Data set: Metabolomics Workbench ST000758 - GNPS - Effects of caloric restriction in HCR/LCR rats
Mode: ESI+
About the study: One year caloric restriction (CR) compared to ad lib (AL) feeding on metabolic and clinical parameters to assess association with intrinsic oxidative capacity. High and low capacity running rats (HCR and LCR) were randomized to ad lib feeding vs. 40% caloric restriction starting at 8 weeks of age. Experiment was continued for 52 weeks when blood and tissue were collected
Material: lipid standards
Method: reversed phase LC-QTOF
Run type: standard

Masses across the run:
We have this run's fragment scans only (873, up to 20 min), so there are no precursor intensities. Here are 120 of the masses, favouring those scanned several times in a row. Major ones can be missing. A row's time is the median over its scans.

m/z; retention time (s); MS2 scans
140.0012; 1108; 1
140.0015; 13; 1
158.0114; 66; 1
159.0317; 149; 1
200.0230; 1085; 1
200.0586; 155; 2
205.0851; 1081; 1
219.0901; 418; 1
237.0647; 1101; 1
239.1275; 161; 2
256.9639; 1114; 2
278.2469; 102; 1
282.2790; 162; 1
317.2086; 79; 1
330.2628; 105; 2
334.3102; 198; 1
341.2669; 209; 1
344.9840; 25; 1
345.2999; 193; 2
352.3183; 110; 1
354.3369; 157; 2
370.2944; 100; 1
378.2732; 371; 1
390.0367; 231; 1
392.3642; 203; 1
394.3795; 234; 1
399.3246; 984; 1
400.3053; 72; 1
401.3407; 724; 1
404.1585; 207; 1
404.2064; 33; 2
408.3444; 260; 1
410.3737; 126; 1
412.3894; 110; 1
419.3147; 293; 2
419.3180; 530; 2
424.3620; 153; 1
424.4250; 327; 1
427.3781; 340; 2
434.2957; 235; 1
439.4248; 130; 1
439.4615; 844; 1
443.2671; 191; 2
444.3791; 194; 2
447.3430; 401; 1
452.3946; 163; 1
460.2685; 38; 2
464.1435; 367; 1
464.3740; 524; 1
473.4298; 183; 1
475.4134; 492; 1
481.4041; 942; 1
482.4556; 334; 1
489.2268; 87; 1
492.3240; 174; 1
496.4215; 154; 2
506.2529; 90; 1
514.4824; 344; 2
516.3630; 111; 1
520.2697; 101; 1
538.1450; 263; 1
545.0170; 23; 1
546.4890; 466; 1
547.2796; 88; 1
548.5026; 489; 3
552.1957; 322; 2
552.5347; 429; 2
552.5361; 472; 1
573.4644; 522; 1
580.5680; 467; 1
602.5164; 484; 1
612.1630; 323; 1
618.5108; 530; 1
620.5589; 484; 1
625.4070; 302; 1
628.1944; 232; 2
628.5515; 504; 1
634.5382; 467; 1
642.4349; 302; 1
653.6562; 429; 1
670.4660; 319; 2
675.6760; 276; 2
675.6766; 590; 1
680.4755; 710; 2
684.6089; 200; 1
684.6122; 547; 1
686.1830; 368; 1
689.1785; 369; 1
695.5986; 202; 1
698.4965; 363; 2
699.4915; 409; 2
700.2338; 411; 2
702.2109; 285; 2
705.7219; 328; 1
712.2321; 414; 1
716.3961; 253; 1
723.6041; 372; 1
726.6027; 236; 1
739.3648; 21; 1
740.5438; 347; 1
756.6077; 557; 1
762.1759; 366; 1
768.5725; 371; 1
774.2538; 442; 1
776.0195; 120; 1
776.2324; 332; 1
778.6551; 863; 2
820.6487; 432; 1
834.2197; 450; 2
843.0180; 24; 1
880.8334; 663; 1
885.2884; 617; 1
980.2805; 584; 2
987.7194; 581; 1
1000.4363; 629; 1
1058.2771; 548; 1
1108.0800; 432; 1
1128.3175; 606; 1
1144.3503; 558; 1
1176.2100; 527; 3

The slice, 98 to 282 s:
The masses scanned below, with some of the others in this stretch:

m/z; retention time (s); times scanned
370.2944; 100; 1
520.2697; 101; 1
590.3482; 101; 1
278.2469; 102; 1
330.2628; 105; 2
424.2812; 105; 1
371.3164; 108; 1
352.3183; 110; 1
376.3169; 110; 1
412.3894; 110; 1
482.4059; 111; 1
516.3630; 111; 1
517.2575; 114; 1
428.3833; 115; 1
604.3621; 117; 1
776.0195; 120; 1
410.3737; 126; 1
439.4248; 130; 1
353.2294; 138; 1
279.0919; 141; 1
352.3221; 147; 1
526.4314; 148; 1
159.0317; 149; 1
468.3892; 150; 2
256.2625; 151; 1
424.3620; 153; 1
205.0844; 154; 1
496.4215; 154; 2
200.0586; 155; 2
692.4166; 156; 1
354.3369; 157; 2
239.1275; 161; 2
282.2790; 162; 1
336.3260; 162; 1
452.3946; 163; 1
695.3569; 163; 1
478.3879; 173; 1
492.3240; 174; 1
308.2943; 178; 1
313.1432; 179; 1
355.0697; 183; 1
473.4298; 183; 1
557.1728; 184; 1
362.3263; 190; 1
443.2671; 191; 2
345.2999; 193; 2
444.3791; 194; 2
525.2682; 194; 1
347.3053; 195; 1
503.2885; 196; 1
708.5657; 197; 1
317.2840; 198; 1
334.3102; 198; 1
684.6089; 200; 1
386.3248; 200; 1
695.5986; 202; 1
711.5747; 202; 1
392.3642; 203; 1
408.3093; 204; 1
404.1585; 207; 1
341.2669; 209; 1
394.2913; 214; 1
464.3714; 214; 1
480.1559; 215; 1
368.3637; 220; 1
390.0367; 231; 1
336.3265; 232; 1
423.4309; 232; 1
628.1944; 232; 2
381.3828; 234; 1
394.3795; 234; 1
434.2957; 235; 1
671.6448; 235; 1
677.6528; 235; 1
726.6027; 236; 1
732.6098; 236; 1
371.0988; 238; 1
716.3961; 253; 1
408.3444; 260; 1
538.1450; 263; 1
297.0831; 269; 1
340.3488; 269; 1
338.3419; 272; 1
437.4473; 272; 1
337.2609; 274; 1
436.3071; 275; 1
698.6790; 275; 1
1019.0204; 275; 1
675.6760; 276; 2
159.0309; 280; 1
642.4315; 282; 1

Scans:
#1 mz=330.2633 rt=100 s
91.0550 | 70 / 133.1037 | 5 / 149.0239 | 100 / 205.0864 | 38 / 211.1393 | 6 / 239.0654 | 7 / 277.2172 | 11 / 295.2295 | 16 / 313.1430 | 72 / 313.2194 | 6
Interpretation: Composition C18H36NO4+; not identified further.

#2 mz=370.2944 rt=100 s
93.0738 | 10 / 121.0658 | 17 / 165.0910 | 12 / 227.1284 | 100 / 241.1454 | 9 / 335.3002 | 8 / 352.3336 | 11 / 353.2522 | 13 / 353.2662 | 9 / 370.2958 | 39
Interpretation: Ion formula probably C21H40NO4+. The call may need more than this one scan.
Peak formulas, by exact mass: 370.2958 = C21H40NO4+ precursor | 353.2662 = C21H37O4+ (NH3 lost) | 227.1284 = C12H19O4+ | 165.0910 = C10H13O2+

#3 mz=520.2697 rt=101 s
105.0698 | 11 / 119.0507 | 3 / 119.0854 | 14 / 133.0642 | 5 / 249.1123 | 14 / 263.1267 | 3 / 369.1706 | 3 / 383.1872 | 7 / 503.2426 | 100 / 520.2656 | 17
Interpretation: Ion formula probably C31H38NO6+.
Peak formulas, by exact mass: 520.2656 = C31H38NO6+ precursor | 503.2426 = C31H35O6+ (NH3 lost) | 249.1123 = C14H17O4+ | 133.0642 = C9H9O+ | 119.0854 = C9H11+ | 105.0698 = C8H9+

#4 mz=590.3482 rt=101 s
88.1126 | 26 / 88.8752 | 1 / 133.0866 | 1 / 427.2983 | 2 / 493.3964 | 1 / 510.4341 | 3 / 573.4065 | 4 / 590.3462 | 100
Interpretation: Tentative formulas, best first: C36H48NO6+, score 0.10. Fragments with one fitting formula: 88.1126 C5H14N+.

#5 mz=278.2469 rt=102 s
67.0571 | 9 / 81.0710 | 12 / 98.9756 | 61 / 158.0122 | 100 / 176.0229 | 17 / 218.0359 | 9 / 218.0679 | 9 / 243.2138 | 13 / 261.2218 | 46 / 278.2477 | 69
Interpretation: Unknown.

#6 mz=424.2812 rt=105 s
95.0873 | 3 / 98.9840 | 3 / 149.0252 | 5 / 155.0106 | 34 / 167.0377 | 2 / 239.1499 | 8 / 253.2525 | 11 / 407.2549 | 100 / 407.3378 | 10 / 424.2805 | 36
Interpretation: Tentative formulas, best first: C20H43NO6P+, score 0.74. Assuming C20H43NO6P+: peaks explained: 407.2549 C20H40O6P+, 253.2525 C17H33O+, 155.0106 C3H8O5P+. Neutral losses: NH3 to 407.2549.

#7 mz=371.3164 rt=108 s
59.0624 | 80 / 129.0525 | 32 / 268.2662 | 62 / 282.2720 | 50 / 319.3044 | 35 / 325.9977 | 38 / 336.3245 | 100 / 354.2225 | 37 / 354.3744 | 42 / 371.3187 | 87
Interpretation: Ion formula probably C22H43O4+. The call may need more than this one scan.

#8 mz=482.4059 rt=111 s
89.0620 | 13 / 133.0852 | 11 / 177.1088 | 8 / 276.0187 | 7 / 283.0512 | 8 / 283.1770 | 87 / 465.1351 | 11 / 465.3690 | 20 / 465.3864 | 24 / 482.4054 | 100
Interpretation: Ion formula probably C25H56NO7+. The call may need more than this one scan.

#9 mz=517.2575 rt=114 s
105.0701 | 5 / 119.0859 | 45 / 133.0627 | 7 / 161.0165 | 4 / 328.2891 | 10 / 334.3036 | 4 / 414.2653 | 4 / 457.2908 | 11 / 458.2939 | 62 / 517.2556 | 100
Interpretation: Fragments with one fitting formula: 119.0859 C9H11+, 105.0701 C8H9+.

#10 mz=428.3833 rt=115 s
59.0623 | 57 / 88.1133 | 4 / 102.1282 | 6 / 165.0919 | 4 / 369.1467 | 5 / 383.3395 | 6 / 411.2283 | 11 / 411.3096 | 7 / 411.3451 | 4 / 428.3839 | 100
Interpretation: Fragments with one fitting formula: 165.0919 C10H13O2+, 102.1282 C6H16N+.

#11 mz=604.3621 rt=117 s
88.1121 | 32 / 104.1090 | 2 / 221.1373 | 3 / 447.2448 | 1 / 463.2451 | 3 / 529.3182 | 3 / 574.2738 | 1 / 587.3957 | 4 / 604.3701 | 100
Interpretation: Tentative formulas, best first: C30H55NO9P+, score 0.13; C37H50NO6+, score 0.12. Fragments with one fitting formula: 88.1121 C5H14N+.

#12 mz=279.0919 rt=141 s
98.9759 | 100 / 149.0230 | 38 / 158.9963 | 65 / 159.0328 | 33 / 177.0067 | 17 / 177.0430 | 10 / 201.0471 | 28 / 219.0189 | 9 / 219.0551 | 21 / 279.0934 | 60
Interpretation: Reads as metal adduct ion.

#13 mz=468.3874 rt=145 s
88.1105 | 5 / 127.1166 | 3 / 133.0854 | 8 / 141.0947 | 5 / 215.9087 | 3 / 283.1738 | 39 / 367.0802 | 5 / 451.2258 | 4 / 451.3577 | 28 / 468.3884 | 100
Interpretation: Ion formula probably C24H54NO7+. The call may need more than this one scan.
Peak formulas, by exact mass: 468.3884 = C24H54NO7+ precursor | 283.1738 = C12H27O7+

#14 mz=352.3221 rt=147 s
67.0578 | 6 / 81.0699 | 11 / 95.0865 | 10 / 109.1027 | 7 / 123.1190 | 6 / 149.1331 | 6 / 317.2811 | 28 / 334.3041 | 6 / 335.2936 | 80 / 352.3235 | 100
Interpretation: Fragments with one fitting formula: 149.1331 C11H17+, 95.0865 C7H11+, 81.0699 C6H9+.

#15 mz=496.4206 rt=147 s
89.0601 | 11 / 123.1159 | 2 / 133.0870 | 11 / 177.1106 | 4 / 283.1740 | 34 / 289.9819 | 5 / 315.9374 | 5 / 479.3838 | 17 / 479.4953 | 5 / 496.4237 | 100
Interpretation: Ion formula probably C26H58NO7+. The call may need more than this one scan.

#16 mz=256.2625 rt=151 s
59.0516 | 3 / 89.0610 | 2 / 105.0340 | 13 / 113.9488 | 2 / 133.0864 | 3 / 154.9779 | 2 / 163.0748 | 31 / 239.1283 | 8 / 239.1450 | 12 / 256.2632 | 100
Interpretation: Unassigned.

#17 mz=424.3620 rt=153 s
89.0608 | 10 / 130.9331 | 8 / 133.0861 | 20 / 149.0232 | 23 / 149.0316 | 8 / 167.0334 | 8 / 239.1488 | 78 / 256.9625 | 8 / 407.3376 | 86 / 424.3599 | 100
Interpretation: [M+NH4]+ of C22H46O6; a weak lead is Laureth-5, CCCCCCCCCCCCOCCOCCOCCOCCOCCO or something close to it. Likely class: Organooxygen compounds.
Peak formulas, by exact mass: 424.3599 = C22H50NO6+ precursor | 407.3376 = C22H47O6+ (NH3 lost) | 239.1488 = C10H23O6+

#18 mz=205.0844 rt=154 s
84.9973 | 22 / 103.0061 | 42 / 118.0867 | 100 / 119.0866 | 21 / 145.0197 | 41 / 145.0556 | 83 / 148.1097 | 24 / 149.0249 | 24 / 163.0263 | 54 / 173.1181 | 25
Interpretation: Ion formula probably C12H13O3+. The call may need more than this one scan. Much of the strong signal is not assigned to this ion.

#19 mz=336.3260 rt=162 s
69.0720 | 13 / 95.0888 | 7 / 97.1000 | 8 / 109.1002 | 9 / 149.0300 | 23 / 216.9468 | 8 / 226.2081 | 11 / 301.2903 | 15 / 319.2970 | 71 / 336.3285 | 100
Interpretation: Composition C22H42NO+; not identified further. This ion alone may not settle the call.

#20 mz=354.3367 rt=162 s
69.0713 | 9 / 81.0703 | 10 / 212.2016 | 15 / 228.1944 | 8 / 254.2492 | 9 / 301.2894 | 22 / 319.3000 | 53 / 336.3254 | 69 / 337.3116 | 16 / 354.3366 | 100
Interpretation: Composition C22H44NO2+; not identified further.
Peak formulas, by exact mass: 354.3366 = C22H44NO2+ precursor | 337.3116 = C22H41O2+ (NH3 lost) | 336.3254 = C22H42NO+ (H2O lost) | 319.3000 = C22H39O+ (H2O + NH3 lost) | 301.2894 = C22H37+ (2 H2O + NH3 lost) | 254.2492 = C16H32NO+ | 228.1944 = C13H26NO2+ | 212.2016 = C13H26NO+ | 81.0703 = C6H9+

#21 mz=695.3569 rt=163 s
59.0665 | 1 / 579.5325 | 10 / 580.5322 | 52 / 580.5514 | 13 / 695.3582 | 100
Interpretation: Ion formula probably C35H57N2O8P2+. This ion alone may not settle the call.

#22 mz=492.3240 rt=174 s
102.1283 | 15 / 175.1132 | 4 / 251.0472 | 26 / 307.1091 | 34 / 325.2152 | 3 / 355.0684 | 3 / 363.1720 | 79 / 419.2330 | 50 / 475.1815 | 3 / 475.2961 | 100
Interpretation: Ion C28H47NO4P+, likely [M+NH4]+ of C28H43O4P; structure open. Likely class: Organic phosphoric acids and derivatives.
Chance of each structure for C28H43O4P [M+NH4]+: bis(2,4-ditert-butylphenyl) hydrogen phosphate, CC(C)(C)c1ccc(OP(=O)(O)Oc2ccc(C(C)(C)C)cc2C(C)(C)C)c(C(C)(C)C)c1 0.42 | not listed 0.58
Peak formulas, by exact mass: 475.2961 = C28H44O4P+ (NH3 lost) | 419.2330 = C24H36O4P+ (C4H11N lost) | 363.1720 = C20H28O4P+ | 307.1091 = C16H20O4P+ | 251.0472 = C12H12O4P+

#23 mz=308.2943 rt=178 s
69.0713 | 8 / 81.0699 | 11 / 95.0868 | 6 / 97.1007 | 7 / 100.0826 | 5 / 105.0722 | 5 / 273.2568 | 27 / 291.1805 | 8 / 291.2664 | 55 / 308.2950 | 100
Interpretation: Composition C20H38NO+; not identified further.
Peak formulas, by exact mass: 308.2950 = C20H38NO+ precursor | 291.2664 = C20H35O+ (NH3 lost) | 273.2568 = C20H33+ (H2O + NH3 lost) | 97.1007 = C7H13+ | 81.0699 = C6H9+

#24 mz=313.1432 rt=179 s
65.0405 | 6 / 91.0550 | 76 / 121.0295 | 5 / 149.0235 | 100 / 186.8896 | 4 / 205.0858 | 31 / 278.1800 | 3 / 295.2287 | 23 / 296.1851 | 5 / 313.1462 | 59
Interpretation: Tentative formulas, best first: C19H21O4+, score 0.86. The first would be C19H20O4 as [M+H]+. Assuming C19H21O4+: peaks explained: 205.0858 C12H13O3+, 149.0235 C8H5O3+, 91.0550 C7H7+.

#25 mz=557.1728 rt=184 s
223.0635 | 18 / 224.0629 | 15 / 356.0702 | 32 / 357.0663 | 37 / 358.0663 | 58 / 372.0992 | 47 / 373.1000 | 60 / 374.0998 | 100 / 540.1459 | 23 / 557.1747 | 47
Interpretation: Tentative formulas, best first: C22H29N4O13+, score 0.42; C23H33N4O8S2+, score 0.21. Neutral losses: NH3 to 540.1459.

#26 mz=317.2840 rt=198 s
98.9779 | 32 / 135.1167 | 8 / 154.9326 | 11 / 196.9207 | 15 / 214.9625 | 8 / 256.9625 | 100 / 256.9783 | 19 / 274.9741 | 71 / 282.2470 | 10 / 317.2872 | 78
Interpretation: Neutral losses: H2O + NH3 to 282.2470. Fragments with one fitting formula: 135.1167 C10H15+.

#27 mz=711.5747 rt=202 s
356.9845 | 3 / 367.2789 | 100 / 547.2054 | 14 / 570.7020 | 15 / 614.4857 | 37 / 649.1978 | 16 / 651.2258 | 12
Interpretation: Composition C40H80NaO8+; not identified further. This ion alone may not settle the call.

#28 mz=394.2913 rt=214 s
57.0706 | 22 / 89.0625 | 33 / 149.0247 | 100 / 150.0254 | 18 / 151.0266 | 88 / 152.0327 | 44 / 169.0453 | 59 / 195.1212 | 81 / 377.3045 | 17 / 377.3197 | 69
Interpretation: Fragments with one fitting formula: 57.0706 C4H9+.

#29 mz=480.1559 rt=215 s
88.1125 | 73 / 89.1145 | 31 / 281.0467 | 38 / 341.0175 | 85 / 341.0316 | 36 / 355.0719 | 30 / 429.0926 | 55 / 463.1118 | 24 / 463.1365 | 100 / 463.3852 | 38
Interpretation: Reads as siloxane background ion.

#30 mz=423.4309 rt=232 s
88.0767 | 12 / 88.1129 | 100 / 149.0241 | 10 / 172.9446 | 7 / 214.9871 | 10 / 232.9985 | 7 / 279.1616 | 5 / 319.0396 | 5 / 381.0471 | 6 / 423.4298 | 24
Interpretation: Tentative formulas, best first: C27H55N2O+, score 0.09. Fragments with one fitting formula: 88.1129 C5H14N+, 88.0767 C4H10NO+.

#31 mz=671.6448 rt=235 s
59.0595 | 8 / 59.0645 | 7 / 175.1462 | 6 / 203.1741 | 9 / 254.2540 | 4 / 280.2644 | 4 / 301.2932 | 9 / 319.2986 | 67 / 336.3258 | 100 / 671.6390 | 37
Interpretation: Composition C44H83N2O2+; not identified further.
Peak formulas, by exact mass: 671.6390 = C44H83N2O2+ precursor | 336.3258 = C22H42NO+ | 319.2986 = C22H39O+ | 280.2644 = C18H34NO+ | 203.1741 = C10H23N2O2+ | 59.0595 = C2H7N2+

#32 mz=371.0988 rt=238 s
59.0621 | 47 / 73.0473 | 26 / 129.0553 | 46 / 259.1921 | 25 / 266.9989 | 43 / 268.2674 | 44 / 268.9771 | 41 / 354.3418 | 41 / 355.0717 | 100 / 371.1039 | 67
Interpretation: Fragments with one fitting formula: 129.0553 C6H9O3+.

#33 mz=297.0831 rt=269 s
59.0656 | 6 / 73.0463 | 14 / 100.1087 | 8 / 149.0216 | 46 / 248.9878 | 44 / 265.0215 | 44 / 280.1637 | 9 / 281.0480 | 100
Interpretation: Reads as siloxane background ion.

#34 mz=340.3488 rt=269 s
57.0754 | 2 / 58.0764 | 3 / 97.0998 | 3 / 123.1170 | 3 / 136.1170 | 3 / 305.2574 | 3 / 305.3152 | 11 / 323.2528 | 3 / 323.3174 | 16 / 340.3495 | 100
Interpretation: Ion formula probably C22H44NO+. The selected precursor is its M+2 isotope peak.

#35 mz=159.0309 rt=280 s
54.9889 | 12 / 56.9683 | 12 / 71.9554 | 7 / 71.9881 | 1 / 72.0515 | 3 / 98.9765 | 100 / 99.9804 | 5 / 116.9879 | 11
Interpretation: Reads as inorganic or metal-containing ion.

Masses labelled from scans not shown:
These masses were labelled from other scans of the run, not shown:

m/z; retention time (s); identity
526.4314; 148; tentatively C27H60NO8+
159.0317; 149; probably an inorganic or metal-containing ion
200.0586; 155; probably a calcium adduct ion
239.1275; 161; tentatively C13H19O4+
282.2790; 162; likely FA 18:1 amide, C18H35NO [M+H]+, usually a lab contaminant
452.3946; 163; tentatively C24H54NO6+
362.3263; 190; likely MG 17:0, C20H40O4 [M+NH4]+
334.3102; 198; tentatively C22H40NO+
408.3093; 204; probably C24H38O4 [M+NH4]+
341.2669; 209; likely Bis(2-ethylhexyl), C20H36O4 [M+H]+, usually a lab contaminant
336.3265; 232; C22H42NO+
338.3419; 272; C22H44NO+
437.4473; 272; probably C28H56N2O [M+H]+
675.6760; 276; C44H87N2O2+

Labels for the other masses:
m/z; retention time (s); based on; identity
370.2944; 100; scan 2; tentatively C21H40NO4+, in a PEG-type series, so probably a contaminant
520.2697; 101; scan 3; tentatively C31H38NO6+
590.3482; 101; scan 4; no label
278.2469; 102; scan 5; no label
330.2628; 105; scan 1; probably C18H36NO4+
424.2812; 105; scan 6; no label
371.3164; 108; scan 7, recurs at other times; tentatively C22H43O4+ (perhaps background, or a peak's tail)
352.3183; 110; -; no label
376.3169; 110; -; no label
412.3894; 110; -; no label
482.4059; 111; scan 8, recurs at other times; tentatively C25H56NO7+ (perhaps background, or a peak's tail)
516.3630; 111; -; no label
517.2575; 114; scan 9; no label
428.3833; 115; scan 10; no label
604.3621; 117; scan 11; no label
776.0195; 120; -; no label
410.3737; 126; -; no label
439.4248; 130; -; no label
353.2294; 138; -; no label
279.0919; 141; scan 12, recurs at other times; probably a metal adduct ion (perhaps background, or a peak's tail)
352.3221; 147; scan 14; no label
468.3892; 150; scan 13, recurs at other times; tentatively C24H54NO7+ (perhaps background, or a peak's tail)
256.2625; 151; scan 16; no label
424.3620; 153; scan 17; tentatively Laureth-5 or an isomer, C22H46O6 [M+NH4]+, usually a lab contaminant
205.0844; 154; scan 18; tentatively C12H13O3+ (the spectrum may be mixed)
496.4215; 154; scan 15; tentatively C26H58NO7+
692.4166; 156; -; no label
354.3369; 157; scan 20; C22H44NO2+
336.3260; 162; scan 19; probably C22H42NO+
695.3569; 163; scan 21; tentatively C35H57N2O8P2+
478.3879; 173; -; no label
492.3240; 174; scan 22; probably C28H43O4P [M+NH4]+
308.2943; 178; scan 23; C20H38NO+
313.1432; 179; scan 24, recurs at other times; no label (perhaps background, or a peak's tail)
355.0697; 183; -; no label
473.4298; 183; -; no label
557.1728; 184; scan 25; no label
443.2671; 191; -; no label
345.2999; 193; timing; probably [M+H]+ of the molecule that gives 362.3263 (likely MG 17:0)
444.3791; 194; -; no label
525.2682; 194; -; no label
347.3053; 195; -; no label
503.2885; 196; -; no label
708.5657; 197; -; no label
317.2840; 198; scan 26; no label
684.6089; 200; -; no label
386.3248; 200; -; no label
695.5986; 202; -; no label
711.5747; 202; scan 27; probably C40H80NaO8+
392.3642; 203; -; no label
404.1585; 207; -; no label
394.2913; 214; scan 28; no label
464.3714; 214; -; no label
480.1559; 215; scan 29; probably a siloxane background ion
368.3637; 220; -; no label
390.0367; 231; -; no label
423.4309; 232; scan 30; no label
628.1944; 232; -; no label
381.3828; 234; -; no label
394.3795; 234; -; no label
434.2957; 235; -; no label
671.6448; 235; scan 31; C44H83N2O2+
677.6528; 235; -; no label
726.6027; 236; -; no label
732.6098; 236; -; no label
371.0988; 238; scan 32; no label
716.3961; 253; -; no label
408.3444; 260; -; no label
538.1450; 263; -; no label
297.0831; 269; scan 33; probably a siloxane background ion
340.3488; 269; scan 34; perhaps an isotope peak of C22H44NO+
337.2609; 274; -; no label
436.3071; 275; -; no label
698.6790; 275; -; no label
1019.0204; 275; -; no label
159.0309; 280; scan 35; probably an inorganic or metal-containing ion
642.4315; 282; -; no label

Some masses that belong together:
- At 190 s, 2 masses probably come from one molecule, likely MG 17:0 (C20H40O4): 362.3263 [M+NH4]+ and 345.2999 [M+H]+.